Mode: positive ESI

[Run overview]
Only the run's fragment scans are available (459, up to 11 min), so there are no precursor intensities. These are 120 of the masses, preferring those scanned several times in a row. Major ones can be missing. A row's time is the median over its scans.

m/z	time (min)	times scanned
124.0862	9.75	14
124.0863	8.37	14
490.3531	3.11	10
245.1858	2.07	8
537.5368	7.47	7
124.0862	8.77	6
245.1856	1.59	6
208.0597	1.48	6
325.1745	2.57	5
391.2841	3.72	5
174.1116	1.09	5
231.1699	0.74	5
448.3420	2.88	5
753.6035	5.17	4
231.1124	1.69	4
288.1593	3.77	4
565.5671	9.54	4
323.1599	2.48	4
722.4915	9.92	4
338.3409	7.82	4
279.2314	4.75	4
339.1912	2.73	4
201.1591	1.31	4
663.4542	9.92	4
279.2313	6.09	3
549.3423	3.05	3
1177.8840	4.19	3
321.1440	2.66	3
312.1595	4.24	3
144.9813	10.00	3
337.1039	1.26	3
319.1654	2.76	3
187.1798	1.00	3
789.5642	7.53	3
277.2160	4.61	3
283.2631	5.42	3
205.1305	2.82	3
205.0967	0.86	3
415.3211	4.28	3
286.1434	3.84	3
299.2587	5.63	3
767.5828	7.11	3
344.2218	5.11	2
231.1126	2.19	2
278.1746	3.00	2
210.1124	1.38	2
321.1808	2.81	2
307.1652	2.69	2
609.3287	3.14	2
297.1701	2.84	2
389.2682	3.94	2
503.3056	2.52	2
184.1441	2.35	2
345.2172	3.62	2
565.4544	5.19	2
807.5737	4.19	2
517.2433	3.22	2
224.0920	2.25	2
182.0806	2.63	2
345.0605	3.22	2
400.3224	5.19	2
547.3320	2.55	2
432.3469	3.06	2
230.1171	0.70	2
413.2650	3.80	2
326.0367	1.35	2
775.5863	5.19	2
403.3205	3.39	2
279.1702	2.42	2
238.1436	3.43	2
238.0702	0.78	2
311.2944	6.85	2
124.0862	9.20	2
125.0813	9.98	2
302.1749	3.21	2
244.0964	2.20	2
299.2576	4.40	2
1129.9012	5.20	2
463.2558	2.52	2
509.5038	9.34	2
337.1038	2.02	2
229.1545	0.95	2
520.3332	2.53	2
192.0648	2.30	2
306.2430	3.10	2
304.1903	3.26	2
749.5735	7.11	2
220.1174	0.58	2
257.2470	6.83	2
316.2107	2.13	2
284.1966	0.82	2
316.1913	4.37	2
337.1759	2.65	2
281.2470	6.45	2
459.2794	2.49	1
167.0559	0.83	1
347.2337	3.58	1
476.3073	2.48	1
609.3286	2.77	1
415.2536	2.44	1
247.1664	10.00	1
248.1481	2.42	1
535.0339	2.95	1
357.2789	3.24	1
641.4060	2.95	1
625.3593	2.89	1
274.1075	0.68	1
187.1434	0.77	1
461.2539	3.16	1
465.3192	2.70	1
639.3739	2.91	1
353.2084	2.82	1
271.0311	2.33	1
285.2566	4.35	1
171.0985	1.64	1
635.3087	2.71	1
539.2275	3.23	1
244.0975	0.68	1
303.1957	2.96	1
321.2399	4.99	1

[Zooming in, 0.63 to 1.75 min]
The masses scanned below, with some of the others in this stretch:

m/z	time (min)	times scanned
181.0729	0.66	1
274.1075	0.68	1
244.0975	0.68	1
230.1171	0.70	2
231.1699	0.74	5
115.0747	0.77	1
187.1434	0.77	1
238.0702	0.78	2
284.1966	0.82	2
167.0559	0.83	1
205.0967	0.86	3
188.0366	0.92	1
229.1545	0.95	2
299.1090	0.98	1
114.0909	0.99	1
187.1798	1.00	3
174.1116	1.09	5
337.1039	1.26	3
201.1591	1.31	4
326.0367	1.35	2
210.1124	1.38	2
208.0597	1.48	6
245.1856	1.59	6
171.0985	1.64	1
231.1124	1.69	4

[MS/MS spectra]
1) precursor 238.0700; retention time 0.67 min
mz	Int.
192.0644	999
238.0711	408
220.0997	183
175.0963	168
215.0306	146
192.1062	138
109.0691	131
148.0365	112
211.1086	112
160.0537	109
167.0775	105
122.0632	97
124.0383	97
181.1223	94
Best ion formula, uncertain: C11H12NO5+. A better scan would help confirm this. Confidence 0.90.
Peak formulas, by exact mass: m/z 238.0711 C11H12NO5+ precursor; m/z 192.0644 C10H10NO3+; m/z 124.0383 C6H6NO2+

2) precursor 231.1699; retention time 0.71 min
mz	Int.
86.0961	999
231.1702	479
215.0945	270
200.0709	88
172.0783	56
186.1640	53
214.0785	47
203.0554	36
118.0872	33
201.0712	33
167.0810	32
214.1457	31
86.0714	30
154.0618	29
C11H23N2O3+; most likely C11H22N2O3 as [M+H]+. No structure assigned. Confidence 0.91.
Peak formulas, by exact mass: m/z 231.1702 C11H23N2O3+ precursor; m/z 86.0961 C5H12N+

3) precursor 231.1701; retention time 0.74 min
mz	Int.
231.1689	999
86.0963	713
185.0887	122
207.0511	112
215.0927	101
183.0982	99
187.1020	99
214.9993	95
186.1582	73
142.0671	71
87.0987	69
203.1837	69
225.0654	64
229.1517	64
C11H23N2O3+; most likely C11H22N2O3 as [M+H]+. No structure assigned. Confidence 0.78.
Peak formulas, by exact mass: m/z 231.1689 C11H23N2O3+ precursor; m/z 86.0963 C5H12N+

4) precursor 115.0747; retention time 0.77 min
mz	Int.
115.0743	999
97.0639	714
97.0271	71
Ion formula C6H11O2+; adduct and structure open. Confidence 0.99.
Ranked candidates for C6H10O2 [M+H]+: Gamma-Caprolactone, CCC1CCC(=O)O1 0.10; other 0.90
Peak formulas, by exact mass: m/z 115.0743 C6H11O2+ precursor; m/z 97.0639 C6H9O+

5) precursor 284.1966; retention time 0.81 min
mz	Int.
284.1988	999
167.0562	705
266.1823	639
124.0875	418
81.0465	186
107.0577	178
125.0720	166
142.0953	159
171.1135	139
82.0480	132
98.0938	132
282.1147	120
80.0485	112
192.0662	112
Best ion formula, uncertain: C14H26N3O3+.

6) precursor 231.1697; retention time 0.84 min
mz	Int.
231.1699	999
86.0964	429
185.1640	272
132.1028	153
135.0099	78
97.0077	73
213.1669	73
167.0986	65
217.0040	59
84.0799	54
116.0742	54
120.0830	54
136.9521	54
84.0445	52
C11H23N2O3+; most likely C11H22N2O3 as [M+H]+. No structure assigned. Confidence 0.86.
Peak formulas, by exact mass: m/z 231.1699 C11H23N2O3+ precursor; m/z 185.1640 C10H21N2O+; m/z 132.1028 C6H14NO2+; m/z 86.0964 C5H12N+; m/z 84.0799 C5H10N+; m/z 84.0445 C4H6NO+

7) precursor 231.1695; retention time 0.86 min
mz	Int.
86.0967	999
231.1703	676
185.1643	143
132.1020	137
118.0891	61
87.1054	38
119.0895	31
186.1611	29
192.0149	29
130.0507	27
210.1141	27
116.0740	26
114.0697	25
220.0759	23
C11H23N2O3+; most likely C11H22N2O3 as [M+H]+. No structure assigned. Confidence 0.92. Class: Carboxylic acids and derivatives. A better scan would help confirm this.
Peak formulas, by exact mass: m/z 231.1703 C11H23N2O3+ precursor; m/z 185.1643 C10H21N2O+; m/z 132.1020 C6H14NO2+; m/z 86.0967 C5H12N+

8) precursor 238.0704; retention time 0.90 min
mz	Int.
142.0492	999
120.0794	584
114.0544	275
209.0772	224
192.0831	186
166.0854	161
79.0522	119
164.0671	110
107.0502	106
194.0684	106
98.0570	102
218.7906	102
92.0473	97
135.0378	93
Best ion formula, uncertain: C11H12NO5+.

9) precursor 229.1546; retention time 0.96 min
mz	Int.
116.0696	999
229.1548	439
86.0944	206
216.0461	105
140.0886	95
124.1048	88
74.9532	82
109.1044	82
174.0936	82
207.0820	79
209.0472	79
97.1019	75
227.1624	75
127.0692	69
C11H21N2O3+; most likely C11H20N2O3 as [M+H]+. No structure assigned. A better scan would help confirm this. Confidence 0.92.
Peak formulas, by exact mass: m/z 229.1548 C11H21N2O3+ precursor; m/z 116.0696 C5H10NO2+; m/z 97.1019 C7H13+

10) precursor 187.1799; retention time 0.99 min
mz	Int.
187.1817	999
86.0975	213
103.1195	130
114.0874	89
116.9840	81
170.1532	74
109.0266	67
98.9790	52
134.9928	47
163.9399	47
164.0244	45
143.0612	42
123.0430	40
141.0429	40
C10H23N2O+; most likely C10H22N2O as [M+H]+. No structure assigned.

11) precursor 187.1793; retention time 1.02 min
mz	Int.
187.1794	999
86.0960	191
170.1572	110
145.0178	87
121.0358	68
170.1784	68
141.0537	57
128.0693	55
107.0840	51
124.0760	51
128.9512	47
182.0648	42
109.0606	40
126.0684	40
Best ion formula, uncertain: C10H23N2O+. A better scan would help confirm this.

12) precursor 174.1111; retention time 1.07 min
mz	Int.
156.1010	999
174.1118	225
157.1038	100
C8H16NO3+; most likely C8H15NO3 as [M+H]+. No structure assigned. Confidence 0.87.
Peak formulas, by exact mass: m/z 174.1118 C8H16NO3+ precursor; m/z 156.1010 C8H14NO2+

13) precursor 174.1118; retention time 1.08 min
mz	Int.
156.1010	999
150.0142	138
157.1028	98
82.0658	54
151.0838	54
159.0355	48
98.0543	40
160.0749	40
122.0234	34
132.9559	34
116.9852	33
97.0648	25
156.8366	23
Ion formula C8H16NO3+; adduct and structure open. A better scan would help confirm this. Confidence 0.90.
Peak formulas, by exact mass: m/z 156.1010 C8H14NO2+; m/z 82.0658 C5H8N+

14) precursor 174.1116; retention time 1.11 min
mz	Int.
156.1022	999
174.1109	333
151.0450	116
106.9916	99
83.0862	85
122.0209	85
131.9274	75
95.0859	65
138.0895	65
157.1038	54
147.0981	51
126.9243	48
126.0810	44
C8H16NO3+; most likely C8H15NO3 as [M+H]+. No structure assigned. Confidence 0.70.
Ranked candidates for C8H15NO3 [M+H]+: swainsonine, OC1CN2CCCC(O)C2C1O 0.33; other 0.67
Peak formulas, by exact mass: m/z 174.1109 C8H16NO3+ precursor; m/z 156.1022 C8H14NO2+; m/z 95.0859 C7H11+; m/z 83.0862 C6H11+

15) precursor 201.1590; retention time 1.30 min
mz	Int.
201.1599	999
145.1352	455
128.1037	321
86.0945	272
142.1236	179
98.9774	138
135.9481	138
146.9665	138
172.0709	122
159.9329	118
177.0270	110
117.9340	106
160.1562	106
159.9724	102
C10H21N2O2+; most likely C10H20N2O2 as [M+H]+. No structure assigned. Much of the strong signal is not assigned to this ion.

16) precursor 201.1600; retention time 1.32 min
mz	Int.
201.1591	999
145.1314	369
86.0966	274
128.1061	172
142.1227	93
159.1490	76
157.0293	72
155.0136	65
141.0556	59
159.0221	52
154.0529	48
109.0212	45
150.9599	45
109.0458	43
C10H21N2O2+; most likely C10H20N2O2 as [M+H]+. No structure assigned.

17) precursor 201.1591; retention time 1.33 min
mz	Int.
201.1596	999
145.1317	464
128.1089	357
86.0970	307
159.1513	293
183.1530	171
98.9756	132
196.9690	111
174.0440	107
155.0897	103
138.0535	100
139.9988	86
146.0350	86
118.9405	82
C10H21N2O2+; most likely C10H20N2O2 as [M+H]+. No structure assigned. Much of the strong signal is not assigned to this ion.

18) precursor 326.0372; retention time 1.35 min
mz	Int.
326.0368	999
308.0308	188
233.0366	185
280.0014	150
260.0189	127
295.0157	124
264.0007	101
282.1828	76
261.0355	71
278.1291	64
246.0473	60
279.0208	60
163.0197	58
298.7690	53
Best ion formula, uncertain: C11H12N5O3S2+.

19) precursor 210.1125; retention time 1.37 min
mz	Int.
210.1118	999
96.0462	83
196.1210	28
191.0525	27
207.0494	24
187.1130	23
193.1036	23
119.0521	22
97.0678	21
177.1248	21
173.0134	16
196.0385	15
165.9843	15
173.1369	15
C11H16NO3+; most likely C11H15NO3 as [M+H]+. No structure assigned.

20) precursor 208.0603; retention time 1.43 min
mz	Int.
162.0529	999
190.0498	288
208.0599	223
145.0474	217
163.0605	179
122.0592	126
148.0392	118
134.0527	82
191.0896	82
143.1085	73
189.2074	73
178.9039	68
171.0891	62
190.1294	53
Ion formula C10H10NO4+; adduct and structure open. A better scan would help confirm this.

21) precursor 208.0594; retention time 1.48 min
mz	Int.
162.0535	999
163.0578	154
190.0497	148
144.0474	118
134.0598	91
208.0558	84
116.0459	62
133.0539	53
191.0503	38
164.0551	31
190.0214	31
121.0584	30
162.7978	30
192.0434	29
Ion formula C10H10NO4+; adduct and structure open. A better scan would help confirm this.

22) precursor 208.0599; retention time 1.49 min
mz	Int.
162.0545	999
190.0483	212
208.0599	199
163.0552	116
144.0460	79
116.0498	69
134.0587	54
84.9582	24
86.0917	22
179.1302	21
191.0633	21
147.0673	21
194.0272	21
C10H10NO4+; most likely C10H9NO4 as [M+H]+. No structure assigned. A better scan would help confirm this. Confidence 0.91.
Peak formulas, by exact mass: m/z 208.0599 C10H10NO4+ precursor; m/z 162.0545 C9H8NO2+; m/z 116.0498 C8H6N+

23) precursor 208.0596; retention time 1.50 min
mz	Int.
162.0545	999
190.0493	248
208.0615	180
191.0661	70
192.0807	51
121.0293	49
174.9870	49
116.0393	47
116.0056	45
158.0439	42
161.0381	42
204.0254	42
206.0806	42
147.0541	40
C10H10NO4+; most likely C10H9NO4 as [M+H]+. No structure assigned. A better scan would help confirm this. Confidence 0.92.
Peak formulas, by exact mass: m/z 208.0615 C10H10NO4+ precursor; m/z 190.0493 C10H8NO3+; m/z 162.0545 C9H8NO2+; m/z 158.0439 C6H8NO4+; m/z 121.0293 C7H5O2+

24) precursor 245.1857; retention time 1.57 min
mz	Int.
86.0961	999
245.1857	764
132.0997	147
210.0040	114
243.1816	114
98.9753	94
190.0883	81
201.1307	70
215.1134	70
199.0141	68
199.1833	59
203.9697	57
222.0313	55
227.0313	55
C12H25N2O3+; most likely C12H24N2O3 as [M+H]+. No structure assigned. Confidence 0.91.
Ranked candidates for C12H24N2O3 [M+H]+: Leucylleucine, CC(C)CC(N)C(=O)NC(CC(C)C)C(=O)O 0.17; 2-(2-aminohexanoylamino)-4-methylpentanoic acid, CCCCC(N)C(=O)NC(CC(C)C)C(=O)O 0.08; H-Leu-Ile-OH, CCC(C)C(NC(=O)C(N)CC(C)C)C(=O)O 0.07; H-Ile-Leu-OH, CCC(C)C(N)C(=O)NC(CC(C)C)C(=O)O 0.04; other 0.64
Peak formulas, by exact mass: m/z 245.1857 C12H25N2O3+ precursor; m/z 86.0961 C5H12N+

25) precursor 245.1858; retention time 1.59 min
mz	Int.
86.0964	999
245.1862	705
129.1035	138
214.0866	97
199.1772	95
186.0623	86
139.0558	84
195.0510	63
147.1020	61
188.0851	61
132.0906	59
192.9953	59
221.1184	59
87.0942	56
C12H25N2O3+; most likely C12H24N2O3 as [M+H]+. No structure assigned. Confidence 0.90. Class: Carboxylic acids and derivatives.
Ranked candidates for C12H24N2O3 [M+H]+: H-Leu-Ile-OH, CCC(C)C(NC(=O)C(N)CC(C)C)C(=O)O 0.08; Leucylleucine, CC(C)CC(N)C(=O)NC(CC(C)C)C(=O)O 0.07; H-Ile-Leu-OH, CCC(C)C(N)C(=O)NC(CC(C)C)C(=O)O 0.03; other 0.82
Peak formulas, by exact mass: m/z 245.1862 C12H25N2O3+ precursor; m/z 147.1020 C7H15O3+; m/z 86.0964 C5H12N+

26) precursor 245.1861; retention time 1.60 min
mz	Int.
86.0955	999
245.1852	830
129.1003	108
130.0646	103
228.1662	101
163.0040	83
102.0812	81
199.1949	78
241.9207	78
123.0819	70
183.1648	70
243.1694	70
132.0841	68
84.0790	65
C12H25N2O3+; most likely C12H24N2O3 as [M+H]+. No structure assigned. Confidence 0.83. Class: Carboxylic acids and derivatives.
Peak formulas, by exact mass: m/z 245.1852 C12H25N2O3+ precursor; m/z 130.0646 C9H8N+; m/z 86.0955 C5H12N+

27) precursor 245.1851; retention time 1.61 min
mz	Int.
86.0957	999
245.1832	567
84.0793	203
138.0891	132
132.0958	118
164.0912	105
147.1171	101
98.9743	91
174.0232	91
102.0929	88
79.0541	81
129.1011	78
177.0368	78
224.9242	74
Ranked ion formulas (unconfirmed): C12H25N2O3+, score 0.13. Fragments with one fitting formula: 86.0957 C5H12N+.

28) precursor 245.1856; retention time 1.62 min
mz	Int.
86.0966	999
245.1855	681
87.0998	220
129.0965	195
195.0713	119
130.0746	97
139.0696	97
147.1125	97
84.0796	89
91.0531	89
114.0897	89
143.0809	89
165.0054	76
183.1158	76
C12H25N2O3+; most likely C12H24N2O3 as [M+H]+. No structure assigned. Confidence 0.88.
Ranked candidates for C12H24N2O3 [M+H]+: Leucylleucine, CC(C)CC(N)C(=O)NC(CC(C)C)C(=O)O 0.13; H-Leu-Ile-OH, CCC(C)C(NC(=O)C(N)CC(C)C)C(=O)O 0.04; other 0.83
Peak formulas, by exact mass: m/z 245.1855 C12H25N2O3+ precursor; m/z 147.1125 C6H15N2O2+; m/z 143.0809 C6H11N2O2+; m/z 91.0531 C7H7+; m/z 86.0966 C5H12N+; m/z 84.0796 C5H10N+

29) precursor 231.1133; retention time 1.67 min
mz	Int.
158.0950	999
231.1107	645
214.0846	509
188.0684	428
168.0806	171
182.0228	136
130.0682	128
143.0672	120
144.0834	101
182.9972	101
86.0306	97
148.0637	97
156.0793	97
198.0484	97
Ion formula C13H15N2O2+; adduct and structure open. A better scan would help confirm this.

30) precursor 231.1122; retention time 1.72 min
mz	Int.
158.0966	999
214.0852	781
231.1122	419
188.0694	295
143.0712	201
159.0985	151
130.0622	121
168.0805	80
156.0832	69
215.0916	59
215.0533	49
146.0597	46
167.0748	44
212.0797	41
Likely Tetrahydroharman-3-carboxylic acid, CC1NC(C(=O)O)Cc2c1[nH]c1ccccc21 (C13H14N2O2, [M+H]+). Confidence 0.80. Class: Harmala alkaloids. A better scan would help confirm this.
Ranked candidates for C13H14N2O2 [M+H]+: Tetrahydroharman-3-carboxylic acid, CC1NC(C(=O)O)Cc2c1[nH]c1ccccc21 0.80; other 0.20
Peak formulas, by exact mass: m/z 231.1122 C13H15N2O2+ precursor; m/z 214.0852 C13H12NO2+; m/z 188.0694 C11H10NO2+; m/z 168.0805 C12H10N+; m/z 158.0966 C11H12N+; m/z 146.0597 C9H8NO+

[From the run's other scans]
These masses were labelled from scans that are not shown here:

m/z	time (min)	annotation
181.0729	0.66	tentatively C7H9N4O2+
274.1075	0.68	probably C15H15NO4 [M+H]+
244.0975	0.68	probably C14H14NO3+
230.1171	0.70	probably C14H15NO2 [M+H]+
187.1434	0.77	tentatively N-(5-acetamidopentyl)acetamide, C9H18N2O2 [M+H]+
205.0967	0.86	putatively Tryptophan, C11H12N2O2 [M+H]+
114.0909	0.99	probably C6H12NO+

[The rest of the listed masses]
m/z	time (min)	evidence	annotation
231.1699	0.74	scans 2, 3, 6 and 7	probably C11H22N2O3 [M+H]+
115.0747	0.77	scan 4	C6H11O2+
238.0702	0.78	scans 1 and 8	tentatively C11H12NO5+
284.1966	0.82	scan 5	tentatively C14H26N3O3+
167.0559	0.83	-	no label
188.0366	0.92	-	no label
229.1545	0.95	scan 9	probably C11H20N2O3 [M+H]+
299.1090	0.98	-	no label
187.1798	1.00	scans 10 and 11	probably C10H22N2O [M+H]+
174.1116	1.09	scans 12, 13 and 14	probably C8H15NO3 [M+H]+
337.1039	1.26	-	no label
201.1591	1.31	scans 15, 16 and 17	probably C10H20N2O2 [M+H]+ (the spectrum may be mixed)
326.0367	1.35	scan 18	tentatively C11H12N5O3S2+
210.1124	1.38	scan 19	probably C11H15NO3 [M+H]+
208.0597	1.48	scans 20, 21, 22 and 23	probably C10H9NO4 [M+H]+
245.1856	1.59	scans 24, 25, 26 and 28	probably C12H24N2O3 [M+H]+
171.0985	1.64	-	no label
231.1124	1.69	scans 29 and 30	likely Tetrahydroharman-3-carboxylic acid, C13H14N2O2 [M+H]+